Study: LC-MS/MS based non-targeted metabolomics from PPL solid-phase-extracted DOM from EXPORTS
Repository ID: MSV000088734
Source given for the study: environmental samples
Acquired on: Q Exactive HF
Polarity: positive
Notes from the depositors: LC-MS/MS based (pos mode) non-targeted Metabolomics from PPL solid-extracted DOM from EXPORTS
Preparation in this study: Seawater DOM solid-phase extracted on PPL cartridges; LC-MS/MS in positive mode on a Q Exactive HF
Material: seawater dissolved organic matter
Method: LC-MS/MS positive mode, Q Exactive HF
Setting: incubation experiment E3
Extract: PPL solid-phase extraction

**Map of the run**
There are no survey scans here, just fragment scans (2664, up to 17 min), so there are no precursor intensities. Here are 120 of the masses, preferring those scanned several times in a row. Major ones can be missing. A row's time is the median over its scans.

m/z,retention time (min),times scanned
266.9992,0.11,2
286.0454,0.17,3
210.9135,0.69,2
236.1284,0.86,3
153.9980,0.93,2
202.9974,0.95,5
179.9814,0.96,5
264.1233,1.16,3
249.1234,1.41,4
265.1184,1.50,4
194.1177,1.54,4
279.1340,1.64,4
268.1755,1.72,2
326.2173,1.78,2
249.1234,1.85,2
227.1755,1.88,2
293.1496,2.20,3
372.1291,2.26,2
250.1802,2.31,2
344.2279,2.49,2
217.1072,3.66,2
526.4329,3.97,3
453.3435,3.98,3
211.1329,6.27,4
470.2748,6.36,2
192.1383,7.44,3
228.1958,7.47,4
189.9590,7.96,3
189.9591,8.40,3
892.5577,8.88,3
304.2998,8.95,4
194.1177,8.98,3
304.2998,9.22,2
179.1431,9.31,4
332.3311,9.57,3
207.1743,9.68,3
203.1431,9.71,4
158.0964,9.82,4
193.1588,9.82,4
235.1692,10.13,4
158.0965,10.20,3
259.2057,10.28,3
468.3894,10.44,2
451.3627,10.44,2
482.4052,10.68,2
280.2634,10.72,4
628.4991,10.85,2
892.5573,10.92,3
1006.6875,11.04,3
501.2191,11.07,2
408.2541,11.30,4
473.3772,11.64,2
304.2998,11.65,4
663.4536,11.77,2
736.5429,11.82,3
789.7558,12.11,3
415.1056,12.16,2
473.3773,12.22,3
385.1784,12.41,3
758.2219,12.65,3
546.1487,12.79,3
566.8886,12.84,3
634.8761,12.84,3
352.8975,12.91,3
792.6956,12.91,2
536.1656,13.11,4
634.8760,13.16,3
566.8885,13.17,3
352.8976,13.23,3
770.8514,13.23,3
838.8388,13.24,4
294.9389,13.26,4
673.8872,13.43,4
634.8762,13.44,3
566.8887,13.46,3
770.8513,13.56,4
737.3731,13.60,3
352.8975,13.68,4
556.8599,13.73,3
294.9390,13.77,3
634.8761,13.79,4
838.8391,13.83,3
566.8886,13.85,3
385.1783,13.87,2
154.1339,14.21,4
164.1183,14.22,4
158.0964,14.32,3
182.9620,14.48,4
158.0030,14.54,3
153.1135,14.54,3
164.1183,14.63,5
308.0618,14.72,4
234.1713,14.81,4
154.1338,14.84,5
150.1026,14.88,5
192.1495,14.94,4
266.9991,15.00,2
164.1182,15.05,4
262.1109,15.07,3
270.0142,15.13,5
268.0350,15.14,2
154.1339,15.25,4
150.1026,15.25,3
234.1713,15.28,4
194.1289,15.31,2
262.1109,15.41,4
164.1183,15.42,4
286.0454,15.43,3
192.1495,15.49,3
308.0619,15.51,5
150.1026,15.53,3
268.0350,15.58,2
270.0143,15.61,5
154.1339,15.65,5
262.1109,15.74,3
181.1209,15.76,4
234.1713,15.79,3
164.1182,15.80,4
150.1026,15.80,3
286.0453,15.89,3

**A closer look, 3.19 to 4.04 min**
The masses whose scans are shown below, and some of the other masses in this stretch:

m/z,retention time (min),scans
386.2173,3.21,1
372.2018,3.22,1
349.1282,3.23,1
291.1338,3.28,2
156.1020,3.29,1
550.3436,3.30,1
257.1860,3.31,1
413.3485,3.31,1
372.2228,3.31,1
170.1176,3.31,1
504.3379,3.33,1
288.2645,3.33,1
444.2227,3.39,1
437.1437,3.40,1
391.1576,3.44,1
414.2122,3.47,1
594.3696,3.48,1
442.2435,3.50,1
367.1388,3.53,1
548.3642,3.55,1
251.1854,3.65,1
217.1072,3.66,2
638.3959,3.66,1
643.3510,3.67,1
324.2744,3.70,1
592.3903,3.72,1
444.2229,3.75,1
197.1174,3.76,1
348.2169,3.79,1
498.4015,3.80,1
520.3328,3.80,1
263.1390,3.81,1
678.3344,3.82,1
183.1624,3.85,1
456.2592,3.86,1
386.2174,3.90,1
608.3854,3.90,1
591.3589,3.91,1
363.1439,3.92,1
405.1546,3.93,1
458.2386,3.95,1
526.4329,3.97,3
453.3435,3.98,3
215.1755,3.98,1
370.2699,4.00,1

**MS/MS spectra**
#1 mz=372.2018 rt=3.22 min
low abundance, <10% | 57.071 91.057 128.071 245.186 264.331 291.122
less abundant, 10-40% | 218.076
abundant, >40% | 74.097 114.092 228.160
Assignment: Composition C18H30NO7+; not identified further. Another ion of the same compound would help confirm this. (p = 0.92).
Peak formulas, by exact mass:
57.071 C4H9+
74.097 C4H12N+
114.092 C6H12NO+
128.071 C6H10NO2+
228.160 C12H22NO3+ (C6H8O4 lost)

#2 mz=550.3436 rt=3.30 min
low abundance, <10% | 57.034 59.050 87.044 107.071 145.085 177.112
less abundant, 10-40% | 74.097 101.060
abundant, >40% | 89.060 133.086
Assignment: [M+NH4]+ of C23H48O13; a weak lead is OCCOCCOCCOCC(COCCOCCO)(COCCOCCO)COCCOCCO or something close to it. (p = 0.51).
Peak formulas, by exact mass:
57.034 C3H5O+
59.050 C3H7O+
87.044 C4H7O2+
89.060 C4H9O2+
101.060 C5H9O2+
107.071 C4H11O3+
133.086 C6H13O3+
145.085 C7H13O3+
177.112 C8H17O4+

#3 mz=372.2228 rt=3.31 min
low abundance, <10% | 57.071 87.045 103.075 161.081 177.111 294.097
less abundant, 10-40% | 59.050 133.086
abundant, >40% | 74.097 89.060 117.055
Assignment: Composition C15H34NO9+; not identified further. (p = 0.99).
Peak formulas, by exact mass:
57.071 C4H9+
59.050 C3H7O+
87.045 C4H7O2+
89.060 C4H9O2+
103.075 C5H11O2+
117.055 C5H9O3+
133.086 C6H13O3+
161.081 C7H13O4+

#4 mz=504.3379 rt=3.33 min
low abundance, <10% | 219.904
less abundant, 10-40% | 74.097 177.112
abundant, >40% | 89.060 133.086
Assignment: Composition C22H50NO11+; not identified further. (p = 0.99). Likely class: Organooxygen compounds.
Peak formulas, by exact mass:
89.060 C4H9O2+
133.086 C6H13O3+
177.112 C8H17O4+

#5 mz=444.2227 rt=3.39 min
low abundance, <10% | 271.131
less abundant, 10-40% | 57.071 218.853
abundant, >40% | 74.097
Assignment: Low-mass fragments fit 74.097 C4H12N+. Ranked ion formulas (unconfirmed): C21H34NO9+, score 0.51.

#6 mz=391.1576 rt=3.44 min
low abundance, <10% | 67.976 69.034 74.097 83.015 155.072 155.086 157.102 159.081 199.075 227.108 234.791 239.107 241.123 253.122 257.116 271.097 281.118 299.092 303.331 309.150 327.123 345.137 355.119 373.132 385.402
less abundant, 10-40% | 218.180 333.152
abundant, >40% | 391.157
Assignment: C15H28NaO10+; most likely C15H28O10 as [M+Na]+. No structure assigned. Another ion of the same compound would help confirm this. (p = 0.87).
Peak formulas, by exact mass:
69.034 C4H5O+
155.072 C8H11O3+
155.086 C12H11+
157.102 C12H13+
159.081 C11H11O+
199.075 C13H11O2+
333.152 C13H26NaO8+ (C2H2O2 lost)
391.157 C15H28NaO10+ precursor

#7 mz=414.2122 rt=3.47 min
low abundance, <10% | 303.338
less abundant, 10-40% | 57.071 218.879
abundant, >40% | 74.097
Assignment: Low-mass fragments fit 74.097 C4H12N+. Ranked ion formulas (unconfirmed): C20H32NO8+, score 0.29.

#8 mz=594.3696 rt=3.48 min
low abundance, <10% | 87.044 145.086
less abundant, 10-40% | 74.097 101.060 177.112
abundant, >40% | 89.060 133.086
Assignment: C25H56NO14+; most likely C25H52O14 as [M+NH4]+. No structure assigned. (p = 0.96). Likely class: Glycerolipids.
Peak formulas, by exact mass:
87.044 C4H7O2+
89.060 C4H9O2+
101.060 C5H9O2+
133.086 C6H13O3+
145.086 C7H13O3+
177.112 C8H17O4+
Ranked candidates for C25H52O14 [M+NH4]+:
OCCOCCOCCOCCOCCOCCOCC(O)COCCOCCOCCOCCOCCO (in silico) (0.07)
OCCOCCOCCOCCOCCOCCOCCOCCOCCOCCOCCOCC(O)CO (in silico) (0.05)
COC(O)COCCOCCOCCOCCOCCOCCOCCOCCOCCOCCOCCO (0.04)
OCCOCCOCCOCCOCCOCCOCCOCC(O)COCCOCCOCCOCCO (in silico) (0.03)
not listed (0.81)

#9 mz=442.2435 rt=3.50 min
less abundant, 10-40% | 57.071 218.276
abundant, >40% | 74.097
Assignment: Low-mass fragments fit 74.097 C4H12N+. Ranked ion formulas (unconfirmed): C22H36NO8+, score 0.16.

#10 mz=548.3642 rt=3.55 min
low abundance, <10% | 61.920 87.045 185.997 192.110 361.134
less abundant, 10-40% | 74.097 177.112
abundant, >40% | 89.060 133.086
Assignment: Composition C24H54NO12+; not identified further. (p = 0.94).
Peak formulas, by exact mass:
87.045 C4H7O2+
89.060 C4H9O2+
133.086 C6H13O3+
177.112 C8H17O4+

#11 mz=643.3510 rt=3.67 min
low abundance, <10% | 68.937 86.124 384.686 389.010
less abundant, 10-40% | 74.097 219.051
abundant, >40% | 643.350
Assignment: Composition C27H56NaO15+; not identified further. Another ion of the same compound would help confirm this.

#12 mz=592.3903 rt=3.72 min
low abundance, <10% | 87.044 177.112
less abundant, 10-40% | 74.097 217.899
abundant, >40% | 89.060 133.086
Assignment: C26H58NO13+; most likely C26H54O13 as [M+NH4]+. No structure assigned. (p = 0.80).
Peak formulas, by exact mass:
87.044 C4H7O2+
89.060 C4H9O2+
133.086 C6H13O3+
177.112 C8H17O4+
Ranked candidates for C26H54O13 [M+NH4]+:
CCOCCOCCOCCOCCOCCOCCOCCOCCOCCOCCOCCOCCO (0.16)
OCCOCCOCCOCCOCCOCCCCOCCOCCOCCOCCOCCOCCO (0.09)
not listed (0.75)

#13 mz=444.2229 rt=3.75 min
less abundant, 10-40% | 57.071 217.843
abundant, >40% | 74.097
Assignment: Low-mass fragments fit 74.097 C4H12N+. Ranked ion formulas (unconfirmed): C21H34NO9+, score 0.27.

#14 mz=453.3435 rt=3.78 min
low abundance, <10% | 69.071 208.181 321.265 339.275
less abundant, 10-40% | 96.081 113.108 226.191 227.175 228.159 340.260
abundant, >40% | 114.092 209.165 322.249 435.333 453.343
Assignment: Composition C24H45N4O4+; not identified further. (p = 0.99).
Peak formulas, by exact mass:
69.071 C5H9+
96.081 C6H10N+
113.108 C6H13N2+
114.092 C6H12NO+
208.181 C12H22N3+
209.165 C12H21N2O+
226.191 C12H24N3O+
227.175 C12H23N2O2+
228.159 C12H22NO3+
339.275 C18H35N4O2+ (C6H10O2 lost)
340.260 C18H34N3O3+ (C6H11NO lost)
453.343 C24H45N4O4+ precursor

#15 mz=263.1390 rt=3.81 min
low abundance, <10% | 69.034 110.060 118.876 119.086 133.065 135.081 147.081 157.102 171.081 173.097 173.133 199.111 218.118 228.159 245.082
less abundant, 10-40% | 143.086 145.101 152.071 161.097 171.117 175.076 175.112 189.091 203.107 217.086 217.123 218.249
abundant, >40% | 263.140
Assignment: Best ion formula, uncertain: C14H19N2O3+. A better scan would help confirm this. (p = 0.86).
Peak formulas, by exact mass:
69.034 C4H5O+ (C10H14N2O2 lost)
110.060 C6H8NO+ (C8H11NO2 lost)
119.086 C9H11+ (C5H8N2O3 lost)
133.065 C9H9O+ (C5H10N2O2 lost)
135.081 C9H11O+ (C5H8N2O2 lost)
143.086 C11H11+ (C3H8N2O3 lost)
145.101 C11H13+ (C3H6N2O3 lost)
147.081 C10H11O+ (C4H8N2O2 lost)
152.071 C8H10NO2+ (C6H9NO lost)
157.102 C12H13+ (C2H6N2O3 lost)
161.097 C11H13O+ (C3H6N2O2 lost)
171.081 C12H11O+ (C2H8N2O2 lost)
171.117 C13H15+ (CH4N2O3 lost)
173.097 C12H13O+ (C2H6N2O2 lost)
173.133 C13H17+ (CH2N2O3 lost)
175.076 C11H11O2+ (C3H8N2O lost)
175.112 C12H15O+ (C2H4N2O2 lost)
189.091 C12H13O2+ (C2H6N2O lost)
203.107 C13H15O2+ (CH4N2O lost)
217.086 C13H13O3+ (CH6N2 lost)
218.118 C13H16NO2+ (CH3NO lost)
263.140 C14H19N2O3+ precursor

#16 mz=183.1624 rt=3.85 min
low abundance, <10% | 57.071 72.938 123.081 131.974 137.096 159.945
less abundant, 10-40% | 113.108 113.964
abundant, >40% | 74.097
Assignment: Low-mass fragments fit 113.108 C6H13N2+, 74.097 C4H12N+.

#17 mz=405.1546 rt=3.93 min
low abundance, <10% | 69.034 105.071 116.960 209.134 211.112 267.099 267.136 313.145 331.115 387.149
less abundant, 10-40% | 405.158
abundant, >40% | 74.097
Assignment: Composition C21H25O8+; not identified further. A better scan would help confirm this. Much of the strong signal is not assigned to this ion.

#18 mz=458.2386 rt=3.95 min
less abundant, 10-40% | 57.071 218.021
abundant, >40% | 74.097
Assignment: Low-mass fragments fit 74.097 C4H12N+. Ranked ion formulas (unconfirmed): C22H36NO9+, score 0.42.

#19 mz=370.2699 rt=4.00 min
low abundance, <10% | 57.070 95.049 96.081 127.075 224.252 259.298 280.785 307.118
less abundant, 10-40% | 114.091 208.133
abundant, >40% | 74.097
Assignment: Best ion formula, uncertain: C19H36N3O4+. (p = 0.70).
Peak formulas, by exact mass:
57.070 C4H9+
74.097 C4H12N+
95.049 C6H7O+
96.081 C6H10N+
114.091 C6H12NO+
127.075 C7H11O2+
208.133 C12H18NO2+ (C7H18N2O2 lost)

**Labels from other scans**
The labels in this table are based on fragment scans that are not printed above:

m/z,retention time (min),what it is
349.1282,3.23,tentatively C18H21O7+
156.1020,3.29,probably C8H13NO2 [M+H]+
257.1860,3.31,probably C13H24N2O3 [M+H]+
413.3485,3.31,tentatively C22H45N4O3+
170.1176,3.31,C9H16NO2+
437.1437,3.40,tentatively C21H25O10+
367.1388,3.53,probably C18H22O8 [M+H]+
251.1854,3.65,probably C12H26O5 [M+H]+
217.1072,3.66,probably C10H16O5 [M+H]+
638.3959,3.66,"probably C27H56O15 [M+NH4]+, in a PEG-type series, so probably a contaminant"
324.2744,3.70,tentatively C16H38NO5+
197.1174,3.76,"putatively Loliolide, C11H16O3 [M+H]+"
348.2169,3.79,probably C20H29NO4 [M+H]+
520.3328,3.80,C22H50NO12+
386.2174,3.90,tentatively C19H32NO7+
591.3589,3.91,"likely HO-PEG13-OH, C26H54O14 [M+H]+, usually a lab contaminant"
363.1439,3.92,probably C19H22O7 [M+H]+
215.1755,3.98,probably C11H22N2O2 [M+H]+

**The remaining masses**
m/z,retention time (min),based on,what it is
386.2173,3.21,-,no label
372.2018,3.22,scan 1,probably C18H30NO7+
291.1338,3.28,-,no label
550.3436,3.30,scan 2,"tentatively OCCOCCOCCOCC(COCCOCCO)(COCCOCCO)COCCOCCO or an isomer, C23H48O13 [M+NH4]+, usually a lab contaminant"
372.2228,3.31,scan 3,C15H34NO9+
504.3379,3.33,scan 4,"C22H50NO11+, in a PEG-type series, so probably a contaminant"
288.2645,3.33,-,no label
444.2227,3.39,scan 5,no label
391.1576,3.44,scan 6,probably C15H28O10 [M+Na]+
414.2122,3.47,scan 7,no label
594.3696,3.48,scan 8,"probably C25H52O14 [M+NH4]+, in a PEG-type series, so probably a contaminant"
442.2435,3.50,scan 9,no label
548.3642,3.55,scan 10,"C24H54NO12+, in a PEG-type series, so probably a contaminant"
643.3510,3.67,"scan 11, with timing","probably [M+Na]+ of the molecule that gives 638.3959 (C27H56O15), in a PEG-type series, so probably a contaminant"
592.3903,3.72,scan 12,"probably C26H54O13 [M+NH4]+, in a PEG-type series, so probably a contaminant"
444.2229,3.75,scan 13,no label
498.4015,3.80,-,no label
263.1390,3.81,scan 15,tentatively C14H19N2O3+
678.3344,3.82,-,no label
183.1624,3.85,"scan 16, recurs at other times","no label (perhaps background, or a peak's tail)"
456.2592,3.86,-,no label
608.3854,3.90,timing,"probably [M+NH4]+ of the molecule that gives 591.3589 (likely HO-PEG13-OH), usually a lab contaminant"
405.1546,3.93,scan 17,probably C21H25O8+ (the spectrum may be mixed)
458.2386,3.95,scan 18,no label
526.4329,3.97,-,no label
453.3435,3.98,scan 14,C24H45N4O4+
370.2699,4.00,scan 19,tentatively C19H36N3O4+

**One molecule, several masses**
- At 3.66 min, 2 masses probably come from one molecule, C27H56O15, in a PEG-type series, so probably a contaminant: 638.3959 [M+NH4]+ and 643.3510 [M+Na]+.
- At 3.91 min, 2 masses probably come from one molecule, likely HO-PEG13-OH (C26H54O14), usually a lab contaminant: 591.3589 [M+H]+ and 608.3854 [M+NH4]+.